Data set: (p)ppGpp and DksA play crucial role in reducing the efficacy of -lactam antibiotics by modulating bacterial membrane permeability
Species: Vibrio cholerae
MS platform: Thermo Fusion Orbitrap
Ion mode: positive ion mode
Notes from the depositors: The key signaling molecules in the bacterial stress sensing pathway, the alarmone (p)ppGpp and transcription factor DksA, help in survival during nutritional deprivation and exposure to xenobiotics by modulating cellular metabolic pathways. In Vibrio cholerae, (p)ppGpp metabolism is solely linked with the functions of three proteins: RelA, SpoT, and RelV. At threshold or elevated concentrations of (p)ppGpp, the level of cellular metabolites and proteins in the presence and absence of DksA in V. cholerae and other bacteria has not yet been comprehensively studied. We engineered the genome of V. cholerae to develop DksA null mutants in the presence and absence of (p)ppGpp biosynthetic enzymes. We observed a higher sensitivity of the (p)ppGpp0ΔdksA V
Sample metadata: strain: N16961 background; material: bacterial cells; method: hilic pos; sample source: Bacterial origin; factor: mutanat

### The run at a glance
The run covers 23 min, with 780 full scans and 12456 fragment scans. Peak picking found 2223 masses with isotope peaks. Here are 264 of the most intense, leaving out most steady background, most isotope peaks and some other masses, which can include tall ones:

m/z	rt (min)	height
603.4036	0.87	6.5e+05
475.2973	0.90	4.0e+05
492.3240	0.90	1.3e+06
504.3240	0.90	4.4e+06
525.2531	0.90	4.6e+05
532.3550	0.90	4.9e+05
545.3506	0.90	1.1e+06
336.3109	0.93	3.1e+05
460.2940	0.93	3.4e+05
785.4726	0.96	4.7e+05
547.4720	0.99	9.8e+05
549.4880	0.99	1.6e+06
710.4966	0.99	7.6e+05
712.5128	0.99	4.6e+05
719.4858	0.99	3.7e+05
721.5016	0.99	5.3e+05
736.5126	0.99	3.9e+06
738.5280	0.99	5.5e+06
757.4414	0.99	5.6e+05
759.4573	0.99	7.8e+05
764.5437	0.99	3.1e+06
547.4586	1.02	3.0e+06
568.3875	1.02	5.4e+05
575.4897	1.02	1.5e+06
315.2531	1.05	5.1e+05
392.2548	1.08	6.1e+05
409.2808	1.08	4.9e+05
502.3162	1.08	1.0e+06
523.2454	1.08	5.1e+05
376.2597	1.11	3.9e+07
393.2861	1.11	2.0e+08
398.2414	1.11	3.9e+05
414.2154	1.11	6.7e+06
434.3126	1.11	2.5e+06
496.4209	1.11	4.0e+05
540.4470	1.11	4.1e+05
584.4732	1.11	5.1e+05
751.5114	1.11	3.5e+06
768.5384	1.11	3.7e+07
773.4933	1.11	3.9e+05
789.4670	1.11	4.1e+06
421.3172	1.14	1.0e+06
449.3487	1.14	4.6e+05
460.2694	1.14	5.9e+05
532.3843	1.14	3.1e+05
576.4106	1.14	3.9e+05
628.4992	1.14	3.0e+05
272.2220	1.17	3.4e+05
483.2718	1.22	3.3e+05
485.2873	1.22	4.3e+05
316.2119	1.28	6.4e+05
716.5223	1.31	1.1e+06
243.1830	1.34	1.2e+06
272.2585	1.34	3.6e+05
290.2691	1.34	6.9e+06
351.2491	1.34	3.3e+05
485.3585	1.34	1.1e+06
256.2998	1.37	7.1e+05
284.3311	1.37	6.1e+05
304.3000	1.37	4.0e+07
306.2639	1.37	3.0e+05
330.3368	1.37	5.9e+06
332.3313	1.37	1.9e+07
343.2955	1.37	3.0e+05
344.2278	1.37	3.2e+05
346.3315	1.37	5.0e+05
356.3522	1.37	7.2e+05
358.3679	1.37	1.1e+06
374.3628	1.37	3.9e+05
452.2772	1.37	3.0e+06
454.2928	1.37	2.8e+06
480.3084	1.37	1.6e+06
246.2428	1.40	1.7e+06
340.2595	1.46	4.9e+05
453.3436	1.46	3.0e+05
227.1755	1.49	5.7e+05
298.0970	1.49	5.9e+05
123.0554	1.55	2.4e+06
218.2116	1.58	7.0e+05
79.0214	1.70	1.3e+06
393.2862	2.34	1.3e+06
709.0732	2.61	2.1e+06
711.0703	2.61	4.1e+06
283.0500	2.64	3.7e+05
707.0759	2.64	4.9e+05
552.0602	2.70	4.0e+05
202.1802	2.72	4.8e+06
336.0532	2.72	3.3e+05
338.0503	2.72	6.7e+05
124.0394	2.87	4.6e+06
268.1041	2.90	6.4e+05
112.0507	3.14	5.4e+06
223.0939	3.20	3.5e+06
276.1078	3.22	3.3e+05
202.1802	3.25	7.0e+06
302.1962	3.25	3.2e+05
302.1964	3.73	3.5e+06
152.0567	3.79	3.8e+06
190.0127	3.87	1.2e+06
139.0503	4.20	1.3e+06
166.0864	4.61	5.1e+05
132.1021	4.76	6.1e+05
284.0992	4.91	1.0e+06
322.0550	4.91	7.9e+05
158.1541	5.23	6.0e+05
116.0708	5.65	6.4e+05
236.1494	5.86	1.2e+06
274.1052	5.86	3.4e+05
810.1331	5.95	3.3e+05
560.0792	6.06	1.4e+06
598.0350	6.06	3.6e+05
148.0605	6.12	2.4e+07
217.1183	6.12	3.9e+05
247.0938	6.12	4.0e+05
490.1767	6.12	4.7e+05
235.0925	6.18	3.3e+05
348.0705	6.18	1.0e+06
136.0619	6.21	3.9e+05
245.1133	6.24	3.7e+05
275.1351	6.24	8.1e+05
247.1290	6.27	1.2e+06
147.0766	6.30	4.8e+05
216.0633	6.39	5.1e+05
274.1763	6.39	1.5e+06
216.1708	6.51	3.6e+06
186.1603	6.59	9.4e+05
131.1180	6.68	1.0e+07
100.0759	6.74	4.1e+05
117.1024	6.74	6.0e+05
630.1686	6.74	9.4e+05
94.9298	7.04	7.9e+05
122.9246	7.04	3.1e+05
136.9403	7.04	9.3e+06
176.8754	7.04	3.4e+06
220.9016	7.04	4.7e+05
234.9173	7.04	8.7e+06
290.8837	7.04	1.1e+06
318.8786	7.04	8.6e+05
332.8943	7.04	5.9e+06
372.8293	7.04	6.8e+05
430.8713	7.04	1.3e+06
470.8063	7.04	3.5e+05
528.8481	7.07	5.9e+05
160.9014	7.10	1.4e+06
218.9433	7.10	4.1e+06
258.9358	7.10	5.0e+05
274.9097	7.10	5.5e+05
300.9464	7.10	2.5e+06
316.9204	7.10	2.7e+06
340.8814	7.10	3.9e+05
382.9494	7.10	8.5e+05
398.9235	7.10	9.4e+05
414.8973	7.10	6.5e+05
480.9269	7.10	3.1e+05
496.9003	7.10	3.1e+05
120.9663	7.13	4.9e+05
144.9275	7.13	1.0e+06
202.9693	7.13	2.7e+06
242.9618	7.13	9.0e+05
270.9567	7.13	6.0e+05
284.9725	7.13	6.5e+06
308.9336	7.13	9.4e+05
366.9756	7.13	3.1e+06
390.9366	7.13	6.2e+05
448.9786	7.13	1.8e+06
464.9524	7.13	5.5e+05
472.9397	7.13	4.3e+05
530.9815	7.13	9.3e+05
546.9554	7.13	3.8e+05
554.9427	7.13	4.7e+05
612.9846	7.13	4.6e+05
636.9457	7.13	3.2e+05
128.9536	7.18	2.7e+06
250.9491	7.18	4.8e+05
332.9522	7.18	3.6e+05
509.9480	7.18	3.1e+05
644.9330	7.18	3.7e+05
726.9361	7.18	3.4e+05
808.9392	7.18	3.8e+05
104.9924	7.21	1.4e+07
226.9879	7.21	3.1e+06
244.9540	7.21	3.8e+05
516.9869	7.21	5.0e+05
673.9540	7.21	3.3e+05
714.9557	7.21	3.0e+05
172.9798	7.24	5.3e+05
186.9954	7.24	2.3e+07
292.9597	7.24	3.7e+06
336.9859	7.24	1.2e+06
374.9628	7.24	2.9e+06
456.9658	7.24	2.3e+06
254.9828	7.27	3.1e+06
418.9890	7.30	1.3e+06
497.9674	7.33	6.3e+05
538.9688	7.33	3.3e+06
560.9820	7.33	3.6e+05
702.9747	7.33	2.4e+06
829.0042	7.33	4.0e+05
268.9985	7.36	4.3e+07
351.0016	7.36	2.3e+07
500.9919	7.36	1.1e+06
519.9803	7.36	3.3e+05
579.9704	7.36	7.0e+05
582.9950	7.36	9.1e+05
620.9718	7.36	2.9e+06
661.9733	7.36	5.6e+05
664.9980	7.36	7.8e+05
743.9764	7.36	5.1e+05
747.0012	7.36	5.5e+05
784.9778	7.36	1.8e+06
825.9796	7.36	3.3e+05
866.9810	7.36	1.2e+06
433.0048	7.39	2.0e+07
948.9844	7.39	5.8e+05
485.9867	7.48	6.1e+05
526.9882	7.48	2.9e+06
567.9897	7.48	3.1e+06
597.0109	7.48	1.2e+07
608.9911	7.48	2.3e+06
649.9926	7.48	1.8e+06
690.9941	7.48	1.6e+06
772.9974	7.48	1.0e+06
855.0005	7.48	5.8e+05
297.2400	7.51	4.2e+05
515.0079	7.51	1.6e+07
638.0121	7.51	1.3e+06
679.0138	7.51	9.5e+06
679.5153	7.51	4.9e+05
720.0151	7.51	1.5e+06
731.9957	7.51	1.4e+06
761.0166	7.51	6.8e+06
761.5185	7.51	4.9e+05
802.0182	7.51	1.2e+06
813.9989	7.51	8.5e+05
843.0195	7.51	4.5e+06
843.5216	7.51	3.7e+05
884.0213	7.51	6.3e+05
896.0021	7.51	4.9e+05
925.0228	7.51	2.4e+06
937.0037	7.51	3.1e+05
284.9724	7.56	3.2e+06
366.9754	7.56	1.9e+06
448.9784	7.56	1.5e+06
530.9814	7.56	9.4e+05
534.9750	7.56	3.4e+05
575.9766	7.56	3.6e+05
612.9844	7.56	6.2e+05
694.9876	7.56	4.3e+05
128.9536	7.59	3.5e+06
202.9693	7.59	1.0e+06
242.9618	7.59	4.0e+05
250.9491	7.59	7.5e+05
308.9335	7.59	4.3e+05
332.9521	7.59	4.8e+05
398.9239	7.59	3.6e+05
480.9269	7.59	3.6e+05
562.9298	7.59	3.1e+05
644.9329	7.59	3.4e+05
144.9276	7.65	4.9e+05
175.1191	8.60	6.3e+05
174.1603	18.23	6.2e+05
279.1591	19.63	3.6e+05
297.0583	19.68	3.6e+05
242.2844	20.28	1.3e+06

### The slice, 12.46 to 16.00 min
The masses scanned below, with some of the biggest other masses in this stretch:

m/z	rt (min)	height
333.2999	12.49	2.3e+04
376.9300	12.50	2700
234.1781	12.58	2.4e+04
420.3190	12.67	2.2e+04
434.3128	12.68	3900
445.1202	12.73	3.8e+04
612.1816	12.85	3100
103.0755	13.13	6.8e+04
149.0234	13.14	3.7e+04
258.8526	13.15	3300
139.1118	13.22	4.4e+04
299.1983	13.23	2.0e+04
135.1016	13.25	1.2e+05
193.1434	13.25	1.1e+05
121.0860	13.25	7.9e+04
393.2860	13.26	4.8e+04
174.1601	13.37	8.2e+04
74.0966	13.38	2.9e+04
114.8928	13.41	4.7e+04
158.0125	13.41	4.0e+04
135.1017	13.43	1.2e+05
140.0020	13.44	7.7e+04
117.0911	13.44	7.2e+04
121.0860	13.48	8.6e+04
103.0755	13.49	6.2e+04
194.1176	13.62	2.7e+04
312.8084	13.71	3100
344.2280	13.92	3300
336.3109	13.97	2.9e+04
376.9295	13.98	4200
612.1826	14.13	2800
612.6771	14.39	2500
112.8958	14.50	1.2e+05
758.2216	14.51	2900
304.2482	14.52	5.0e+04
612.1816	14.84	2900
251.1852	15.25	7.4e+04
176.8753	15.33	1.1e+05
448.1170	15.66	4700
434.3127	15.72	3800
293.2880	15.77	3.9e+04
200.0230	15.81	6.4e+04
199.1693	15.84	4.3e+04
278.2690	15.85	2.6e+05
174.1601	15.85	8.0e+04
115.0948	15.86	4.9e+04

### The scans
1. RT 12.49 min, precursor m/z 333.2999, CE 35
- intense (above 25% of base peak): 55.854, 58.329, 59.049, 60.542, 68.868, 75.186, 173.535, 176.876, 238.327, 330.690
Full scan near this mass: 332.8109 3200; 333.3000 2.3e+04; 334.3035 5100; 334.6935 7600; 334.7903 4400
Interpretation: Best ion formula, uncertain: C19H41O4+. A better scan would help confirm this. Some main peaks are unassigned, so the spectrum may be mixed.

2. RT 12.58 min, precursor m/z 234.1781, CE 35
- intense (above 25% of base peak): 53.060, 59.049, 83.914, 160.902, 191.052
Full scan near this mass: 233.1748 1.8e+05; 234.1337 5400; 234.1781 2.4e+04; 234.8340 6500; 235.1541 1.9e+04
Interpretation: The ion is C12H25O4+. What was isolated is the M+1 isotope of that ion.

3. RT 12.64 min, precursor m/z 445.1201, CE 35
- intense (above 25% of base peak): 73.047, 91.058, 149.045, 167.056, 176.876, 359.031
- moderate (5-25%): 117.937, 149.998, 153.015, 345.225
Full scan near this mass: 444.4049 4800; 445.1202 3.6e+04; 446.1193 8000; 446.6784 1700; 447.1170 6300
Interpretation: Reads as siloxane background ion.

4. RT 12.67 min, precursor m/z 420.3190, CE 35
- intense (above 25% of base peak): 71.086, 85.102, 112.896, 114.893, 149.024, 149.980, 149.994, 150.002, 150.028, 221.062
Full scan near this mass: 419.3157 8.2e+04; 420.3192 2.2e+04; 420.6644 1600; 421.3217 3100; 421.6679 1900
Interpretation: The ion is C26H43O4+. What was isolated is the M+1 isotope of that ion.

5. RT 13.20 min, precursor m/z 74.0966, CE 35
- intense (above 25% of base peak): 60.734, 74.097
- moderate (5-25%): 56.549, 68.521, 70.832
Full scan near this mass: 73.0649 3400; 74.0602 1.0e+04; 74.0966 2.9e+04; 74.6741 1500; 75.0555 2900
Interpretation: Best ion formula, uncertain: C4H12N+. A better scan would help confirm this.

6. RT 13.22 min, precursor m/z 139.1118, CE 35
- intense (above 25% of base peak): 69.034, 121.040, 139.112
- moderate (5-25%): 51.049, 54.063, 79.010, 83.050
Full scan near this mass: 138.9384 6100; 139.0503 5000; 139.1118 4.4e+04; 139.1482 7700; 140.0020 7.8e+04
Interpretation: Ion C9H15O+, likely [M+H]+ of C9H14O; structure open. A better scan would help confirm this.
Ranked candidates for C9H14O [M+H]+: 33% Isophorone, CC1=CC(=O)CC(C)(C)C1 | 5% 2-pentylfuran, CCCCCc1ccco1 | 3% Nona-2,5-dien-4-one, CC=CC(=O)C=CCCC | 59% not listed
Assigned peaks: 139.112 precursor | 83.050 C5H7O+ loss of C4H8 | 69.034 C4H5O+ loss of C5H10

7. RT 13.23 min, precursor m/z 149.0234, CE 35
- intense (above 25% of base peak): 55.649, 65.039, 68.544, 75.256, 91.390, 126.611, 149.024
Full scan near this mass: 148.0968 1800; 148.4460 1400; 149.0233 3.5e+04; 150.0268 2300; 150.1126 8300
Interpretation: The ion is C8H5O3+. A better scan would help confirm this.

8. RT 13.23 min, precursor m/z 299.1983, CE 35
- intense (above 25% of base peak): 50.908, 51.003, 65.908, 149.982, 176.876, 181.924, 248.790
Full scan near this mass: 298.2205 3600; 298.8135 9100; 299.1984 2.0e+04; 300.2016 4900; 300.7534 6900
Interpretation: The ion is C15H32KO3+. Another ion of the same compound would help confirm this. Some main peaks are unassigned, so the spectrum may be mixed.

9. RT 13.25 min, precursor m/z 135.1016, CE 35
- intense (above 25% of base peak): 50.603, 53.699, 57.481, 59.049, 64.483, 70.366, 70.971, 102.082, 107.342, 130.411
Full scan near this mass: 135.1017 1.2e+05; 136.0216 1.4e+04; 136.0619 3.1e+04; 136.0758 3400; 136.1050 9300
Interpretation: Ion C6H15O3+, likely [M+H]+ of C6H14O3; structure open. Some main peaks are unassigned, so the spectrum may be mixed.

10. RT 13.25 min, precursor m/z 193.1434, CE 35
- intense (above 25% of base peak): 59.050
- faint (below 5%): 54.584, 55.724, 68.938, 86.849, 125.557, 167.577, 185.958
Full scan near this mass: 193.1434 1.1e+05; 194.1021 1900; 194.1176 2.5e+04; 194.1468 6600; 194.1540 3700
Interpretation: Ion C9H21O4+, likely [M+H]+ of C9H20O4; structure open.
Assigned peaks: 59.050 C3H7O+

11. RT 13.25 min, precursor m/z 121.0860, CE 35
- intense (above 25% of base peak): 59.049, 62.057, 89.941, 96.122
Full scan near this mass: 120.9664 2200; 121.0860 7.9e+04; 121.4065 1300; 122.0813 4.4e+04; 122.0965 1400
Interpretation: Ion C5H13O3+, likely [M+H]+ of C5H12O3; structure open. Some main peaks are unassigned, so the spectrum may be mixed.

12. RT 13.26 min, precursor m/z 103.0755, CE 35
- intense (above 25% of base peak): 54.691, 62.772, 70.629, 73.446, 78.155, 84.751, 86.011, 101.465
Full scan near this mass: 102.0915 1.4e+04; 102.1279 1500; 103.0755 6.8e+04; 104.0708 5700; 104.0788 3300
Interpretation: The ion is C5H11O2+. A better scan would help confirm this. Some main peaks are unassigned, so the spectrum may be mixed.

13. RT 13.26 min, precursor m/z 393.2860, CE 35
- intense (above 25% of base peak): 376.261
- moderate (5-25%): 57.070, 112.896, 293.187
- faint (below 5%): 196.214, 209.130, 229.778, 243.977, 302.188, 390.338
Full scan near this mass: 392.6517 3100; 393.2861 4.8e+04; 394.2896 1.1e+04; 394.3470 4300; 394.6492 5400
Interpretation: Best ion formula, uncertain: C21H37N4O3+.
Assigned peaks: 376.261 C21H34N3O3+ loss of NH3 | 293.187 C16H25N2O3+ | 209.130 C11H17N2O2+ | 57.070 C4H9+

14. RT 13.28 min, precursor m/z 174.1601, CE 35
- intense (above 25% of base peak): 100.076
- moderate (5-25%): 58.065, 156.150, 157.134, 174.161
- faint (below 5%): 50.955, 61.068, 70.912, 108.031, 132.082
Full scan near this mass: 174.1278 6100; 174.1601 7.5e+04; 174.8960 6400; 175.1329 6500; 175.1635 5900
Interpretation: [M+H]+ of C8H19N3O; best candidate, uncertain: N-[3-(3-aminopropylamino)propyl]acetamide, CC(=O)NCCCNCCCN.
Ranked candidates for C8H19N3O [M+H]+: 51% N-[3-(3-aminopropylamino)propyl]acetamide, CC(=O)NCCCNCCCN | 49% not listed
Assigned peaks: 174.161 precursor | 157.134 C8H17N2O+ loss of NH3 | 156.150 C8H18N3+ loss of H2O | 100.076 C5H10NO+ loss of C3H10N2 | 58.065 C3H8N+

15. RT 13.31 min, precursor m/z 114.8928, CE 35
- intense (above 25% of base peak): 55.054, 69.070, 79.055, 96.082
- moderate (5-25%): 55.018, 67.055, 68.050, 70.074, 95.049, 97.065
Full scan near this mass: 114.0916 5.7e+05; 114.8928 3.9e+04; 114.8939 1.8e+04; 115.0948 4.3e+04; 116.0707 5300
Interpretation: Formula: undetermined. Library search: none. The spectrum may be mixed.

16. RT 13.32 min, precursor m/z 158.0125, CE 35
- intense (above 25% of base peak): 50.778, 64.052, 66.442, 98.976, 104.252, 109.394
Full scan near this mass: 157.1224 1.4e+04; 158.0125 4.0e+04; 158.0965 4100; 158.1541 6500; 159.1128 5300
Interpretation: Reads as inorganic or metal-containing ion. A better scan would help confirm this.

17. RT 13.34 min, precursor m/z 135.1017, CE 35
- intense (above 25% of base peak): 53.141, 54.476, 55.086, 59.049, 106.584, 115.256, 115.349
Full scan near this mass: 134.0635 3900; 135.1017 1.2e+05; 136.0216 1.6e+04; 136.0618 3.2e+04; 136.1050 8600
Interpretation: The ion is C6H15O3+. A better scan would help confirm this. Some main peaks are unassigned, so the spectrum may be mixed.

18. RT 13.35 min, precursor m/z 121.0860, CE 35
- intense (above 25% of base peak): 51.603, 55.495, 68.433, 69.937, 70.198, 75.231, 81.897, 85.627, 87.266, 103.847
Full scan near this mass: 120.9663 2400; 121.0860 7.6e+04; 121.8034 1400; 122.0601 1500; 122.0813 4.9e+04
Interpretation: Best ion formula, uncertain: C5H13O3+. Another ion of the same compound would help confirm this. Some main peaks are unassigned, so the spectrum may be mixed.

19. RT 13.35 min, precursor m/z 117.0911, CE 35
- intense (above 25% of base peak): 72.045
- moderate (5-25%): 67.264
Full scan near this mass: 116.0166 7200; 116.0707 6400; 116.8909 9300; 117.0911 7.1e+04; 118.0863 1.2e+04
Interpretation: The ion is C6H13O2+. A better scan would help confirm this. Some main peaks are unassigned, so the spectrum may be mixed.

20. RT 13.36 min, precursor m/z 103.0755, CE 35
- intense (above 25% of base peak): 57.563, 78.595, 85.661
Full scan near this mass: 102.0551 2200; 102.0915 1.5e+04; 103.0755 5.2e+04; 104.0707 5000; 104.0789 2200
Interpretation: The ion is C5H11O2+. A better scan would help confirm this. Some main peaks are unassigned, so the spectrum may be mixed.

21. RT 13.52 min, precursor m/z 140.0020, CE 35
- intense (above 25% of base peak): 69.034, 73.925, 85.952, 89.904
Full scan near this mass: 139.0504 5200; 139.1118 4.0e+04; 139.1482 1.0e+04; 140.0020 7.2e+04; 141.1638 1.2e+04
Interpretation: Reads as inorganic or metal-containing ion.

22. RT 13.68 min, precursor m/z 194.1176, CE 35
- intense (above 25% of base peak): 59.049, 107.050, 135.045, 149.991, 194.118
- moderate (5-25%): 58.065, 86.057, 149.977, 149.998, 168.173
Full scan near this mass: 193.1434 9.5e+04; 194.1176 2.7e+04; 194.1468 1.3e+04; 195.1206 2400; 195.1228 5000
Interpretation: The ion is C11H16NO2+. A better scan would help confirm this.
Ranked candidates for C11H16NO2 [M]+: 27% (4-carboxyphenyl)methyl-trimethylazanium, C[N+](C)(C)Cc1ccc(C(=O)O)cc1 | 73% not listed
Assigned peaks: 194.118 precursor | 135.045 C8H7O2+ loss of C3H9N | 107.050 C7H7O+ loss of C4H9NO | 59.049 C3H7O+ | 58.065 C3H8N+

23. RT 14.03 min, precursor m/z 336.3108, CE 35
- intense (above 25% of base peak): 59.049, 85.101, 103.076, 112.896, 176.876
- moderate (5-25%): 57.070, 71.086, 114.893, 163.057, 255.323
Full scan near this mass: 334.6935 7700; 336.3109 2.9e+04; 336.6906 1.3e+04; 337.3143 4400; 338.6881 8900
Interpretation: Best ion formula, uncertain: C18H42NO4+. Some main peaks are unassigned, so the spectrum may be mixed.

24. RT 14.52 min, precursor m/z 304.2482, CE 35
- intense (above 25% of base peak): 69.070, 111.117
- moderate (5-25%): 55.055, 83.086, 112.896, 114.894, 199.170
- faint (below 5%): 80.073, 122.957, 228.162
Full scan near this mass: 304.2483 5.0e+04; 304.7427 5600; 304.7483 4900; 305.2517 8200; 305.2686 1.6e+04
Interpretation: [M+NH4]+ of C16H30O4, probably 2,2,4-Trimethyl-1,3-pentadienol diisobutyrate, CC(C)C(=O)OCC(C)(C)C(OC(=O)C(C)C)C(C)C. Likely class: Carboxylic acids and derivatives.
Ranked candidates for C16H30O4 [M+NH4]+: 90% 2,2,4-Trimethyl-1,3-pentadienol diisobutyrate, CC(C)C(=O)OCC(C)(C)C(OC(=O)C(C)C)C(C)C | 10% not listed
Assigned peaks: 199.170 C12H23O2+ | 111.117 C8H15+ | 83.086 C6H11+ | 69.070 C5H9+ | 55.055 C4H7+

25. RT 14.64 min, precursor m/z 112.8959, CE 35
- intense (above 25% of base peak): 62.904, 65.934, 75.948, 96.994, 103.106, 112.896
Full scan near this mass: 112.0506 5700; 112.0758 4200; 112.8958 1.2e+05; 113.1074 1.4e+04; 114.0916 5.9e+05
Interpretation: Reads as inorganic or metal-containing ion.

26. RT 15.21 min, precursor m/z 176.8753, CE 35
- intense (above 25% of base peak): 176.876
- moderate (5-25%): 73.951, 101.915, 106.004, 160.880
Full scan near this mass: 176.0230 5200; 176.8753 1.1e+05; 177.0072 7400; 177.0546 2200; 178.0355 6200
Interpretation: Reads as inorganic or metal-containing ion.

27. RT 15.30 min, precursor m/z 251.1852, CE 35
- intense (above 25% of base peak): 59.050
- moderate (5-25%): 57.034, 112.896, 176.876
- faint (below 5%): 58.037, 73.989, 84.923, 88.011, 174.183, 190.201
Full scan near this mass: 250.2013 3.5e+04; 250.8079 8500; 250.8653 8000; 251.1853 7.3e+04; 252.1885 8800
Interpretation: [M+H]+ of C12H26O5; best candidate, uncertain: Tetrapropylene glycol, CC(O)COC(C)COC(C)COC(C)CO. A better scan would help confirm this.
Ranked candidates for C12H26O5 [M+H]+: 59% Tetrapropylene glycol, CC(O)COC(C)COC(C)COC(C)CO | 4% CC(O)COC(C)COCC(C)OCC(C)O | 37% not listed
Assigned peaks: 59.050 C3H7O+ | 57.034 C3H5O+

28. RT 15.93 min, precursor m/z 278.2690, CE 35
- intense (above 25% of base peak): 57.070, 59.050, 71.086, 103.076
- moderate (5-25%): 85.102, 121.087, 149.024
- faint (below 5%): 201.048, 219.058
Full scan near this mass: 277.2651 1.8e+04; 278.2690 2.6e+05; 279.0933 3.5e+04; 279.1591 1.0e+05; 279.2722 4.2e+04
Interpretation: Tentatively 1-[2-(2-methoxyethoxy)ethoxy]decane, CCCCCCCCCCOCCOCCOC or a related isomer (C15H32O3, [M+NH4]+). Likely class: Organooxygen compounds.
Assigned peaks: 121.087 C5H13O3+ | 103.076 C5H11O2+ | 85.102 C6H13+ | 71.086 C5H11+ | 59.050 C3H7O+ | 57.070 C4H9+

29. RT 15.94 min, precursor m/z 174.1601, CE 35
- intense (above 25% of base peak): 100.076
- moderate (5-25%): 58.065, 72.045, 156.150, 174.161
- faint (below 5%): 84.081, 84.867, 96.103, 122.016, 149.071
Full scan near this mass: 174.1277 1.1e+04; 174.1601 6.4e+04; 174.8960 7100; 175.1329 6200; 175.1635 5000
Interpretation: [M+H]+ of C8H19N3O; best candidate, uncertain: N-[3-(3-aminopropylamino)propyl]acetamide, CC(=O)NCCCNCCCN.
Ranked candidates for C8H19N3O [M+H]+: 51% N-[3-(3-aminopropylamino)propyl]acetamide, CC(=O)NCCCNCCCN | 49% not listed
Assigned peaks: 174.161 precursor | 156.150 C8H18N3+ loss of H2O | 100.076 C5H10NO+ loss of C3H10N2 | 84.081 C5H10N+ loss of C3H10N2O | 72.045 C3H6NO+ | 58.065 C3H8N+

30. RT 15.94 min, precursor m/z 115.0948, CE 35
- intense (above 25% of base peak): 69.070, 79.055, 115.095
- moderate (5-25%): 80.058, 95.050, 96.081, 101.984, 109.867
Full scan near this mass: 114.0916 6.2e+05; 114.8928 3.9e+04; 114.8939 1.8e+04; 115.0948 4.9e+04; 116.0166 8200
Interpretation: [M+H]+ of C6H11NO; best candidate, uncertain: Caprolactam, OC1=NCCCCC1. What was isolated is the M+1 isotope of that ion. The spectrum may be mixed.

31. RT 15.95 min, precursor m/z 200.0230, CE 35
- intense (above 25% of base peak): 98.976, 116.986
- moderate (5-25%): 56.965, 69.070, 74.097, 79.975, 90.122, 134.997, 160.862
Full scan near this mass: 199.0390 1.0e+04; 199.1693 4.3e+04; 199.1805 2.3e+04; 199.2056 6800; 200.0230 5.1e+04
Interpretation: Reads as inorganic or metal-containing ion.

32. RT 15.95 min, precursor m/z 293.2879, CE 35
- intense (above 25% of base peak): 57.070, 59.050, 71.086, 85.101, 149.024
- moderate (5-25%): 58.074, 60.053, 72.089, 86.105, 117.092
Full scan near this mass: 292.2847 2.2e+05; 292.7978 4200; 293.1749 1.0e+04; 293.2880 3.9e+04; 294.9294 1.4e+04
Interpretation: Ion C16H38NO3+, likely [M+NH4]+ of C16H34O3; structure open. What was isolated is the M+1 isotope of that ion.

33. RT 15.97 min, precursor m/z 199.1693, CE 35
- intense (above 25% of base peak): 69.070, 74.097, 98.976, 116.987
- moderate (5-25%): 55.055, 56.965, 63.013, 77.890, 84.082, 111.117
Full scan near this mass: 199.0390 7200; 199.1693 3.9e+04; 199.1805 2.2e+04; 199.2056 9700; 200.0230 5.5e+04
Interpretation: Best ion formula, uncertain: C12H23O2+. Some main peaks are unassigned, so the spectrum may be mixed. The spectrum may be mixed.

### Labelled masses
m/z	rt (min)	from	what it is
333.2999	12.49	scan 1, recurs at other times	tentatively C19H41O4+ (the spectrum may be mixed) (perhaps background, or a peak's tail)
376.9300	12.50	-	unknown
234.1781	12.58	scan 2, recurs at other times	perhaps an isotope peak of C12H25O4+ (perhaps background, or a peak's tail)
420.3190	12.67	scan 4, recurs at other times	perhaps an isotope peak of C26H43O4+ (perhaps background, or a peak's tail)
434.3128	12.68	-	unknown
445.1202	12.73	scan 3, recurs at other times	probably a siloxane background ion (perhaps background, or a peak's tail)
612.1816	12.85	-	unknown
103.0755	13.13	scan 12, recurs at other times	probably C5H11O2+ (the spectrum may be mixed) (perhaps background, or a peak's tail)
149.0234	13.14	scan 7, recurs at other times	probably C8H5O3+ (perhaps background, or a peak's tail)
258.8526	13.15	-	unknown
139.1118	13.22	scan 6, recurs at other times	probably C9H14O [M+H]+ (perhaps background, or a peak's tail)
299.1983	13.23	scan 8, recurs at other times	probably C15H32KO3+ (the spectrum may be mixed) (perhaps background, or a peak's tail)
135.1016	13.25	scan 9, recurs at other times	probably C6H14O3 [M+H]+ (the spectrum may be mixed) (perhaps background, or a peak's tail)
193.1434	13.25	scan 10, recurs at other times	probably C9H20O4 [M+H]+ (perhaps background, or a peak's tail)
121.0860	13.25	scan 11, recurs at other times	probably C5H12O3 [M+H]+ (the spectrum may be mixed) (perhaps background, or a peak's tail)
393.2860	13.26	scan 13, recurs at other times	tentatively C21H37N4O3+ (perhaps background, or a peak's tail)
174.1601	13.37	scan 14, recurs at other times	tentatively N-[3-(3-aminopropylamino)propyl]acetamide, C8H19N3O [M+H]+ (perhaps background, or a peak's tail)
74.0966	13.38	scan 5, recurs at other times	tentatively C4H12N+ (perhaps background, or a peak's tail)
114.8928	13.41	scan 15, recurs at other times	unknown (perhaps background, or a peak's tail)
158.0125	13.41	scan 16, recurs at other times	probably an inorganic or metal-containing ion (perhaps background, or a peak's tail)
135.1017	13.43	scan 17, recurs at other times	probably C6H15O3+ (the spectrum may be mixed) (perhaps background, or a peak's tail)
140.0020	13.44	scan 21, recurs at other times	probably an inorganic or metal-containing ion (perhaps background, or a peak's tail)
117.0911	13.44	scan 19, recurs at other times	probably C6H13O2+ (the spectrum may be mixed) (perhaps background, or a peak's tail)
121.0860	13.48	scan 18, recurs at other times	tentatively C5H13O3+ (the spectrum may be mixed) (perhaps background, or a peak's tail)
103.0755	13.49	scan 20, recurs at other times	probably C5H11O2+ (the spectrum may be mixed) (perhaps background, or a peak's tail)
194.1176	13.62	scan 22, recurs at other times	probably C11H16NO2+ (perhaps background, or a peak's tail)
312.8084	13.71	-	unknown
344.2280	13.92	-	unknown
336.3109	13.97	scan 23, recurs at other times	tentatively C18H42NO4+ (the spectrum may be mixed) (perhaps background, or a peak's tail)
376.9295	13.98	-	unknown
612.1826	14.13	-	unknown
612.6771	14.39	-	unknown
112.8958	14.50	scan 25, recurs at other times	probably an inorganic or metal-containing ion (perhaps background, or a peak's tail)
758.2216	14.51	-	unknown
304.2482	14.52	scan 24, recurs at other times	likely 2,2,4-Trimethyl-1,3-pentadienol diisobutyrate, C16H30O4 [M+NH4]+, usually a lab contaminant (perhaps background, or a peak's tail)
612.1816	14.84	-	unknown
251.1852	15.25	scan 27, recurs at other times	tentatively Tetrapropylene glycol, C12H26O5 [M+H]+, usually a lab contaminant (perhaps background, or a peak's tail)
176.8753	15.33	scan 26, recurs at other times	probably an inorganic or metal-containing ion (perhaps background, or a peak's tail)
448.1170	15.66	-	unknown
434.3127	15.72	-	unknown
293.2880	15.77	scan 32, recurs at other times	perhaps an isotope peak of C16H38NO3+ (perhaps background, or a peak's tail)
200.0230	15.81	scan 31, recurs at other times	probably an inorganic or metal-containing ion (perhaps background, or a peak's tail)
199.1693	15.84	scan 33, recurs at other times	tentatively C12H23O2+ (the spectrum may be mixed) (perhaps background, or a peak's tail)
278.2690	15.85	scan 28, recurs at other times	tentatively 1-[2-(2-methoxyethoxy)ethoxy]decane or an isomer, C15H32O3 [M+NH4]+, usually a lab contaminant (perhaps background, or a peak's tail)
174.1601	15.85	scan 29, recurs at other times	tentatively N-[3-(3-aminopropylamino)propyl]acetamide, C8H19N3O [M+H]+ (perhaps background, or a peak's tail)
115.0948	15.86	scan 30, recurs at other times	perhaps an isotope peak of C6H12NO+ (perhaps background, or a peak's tail)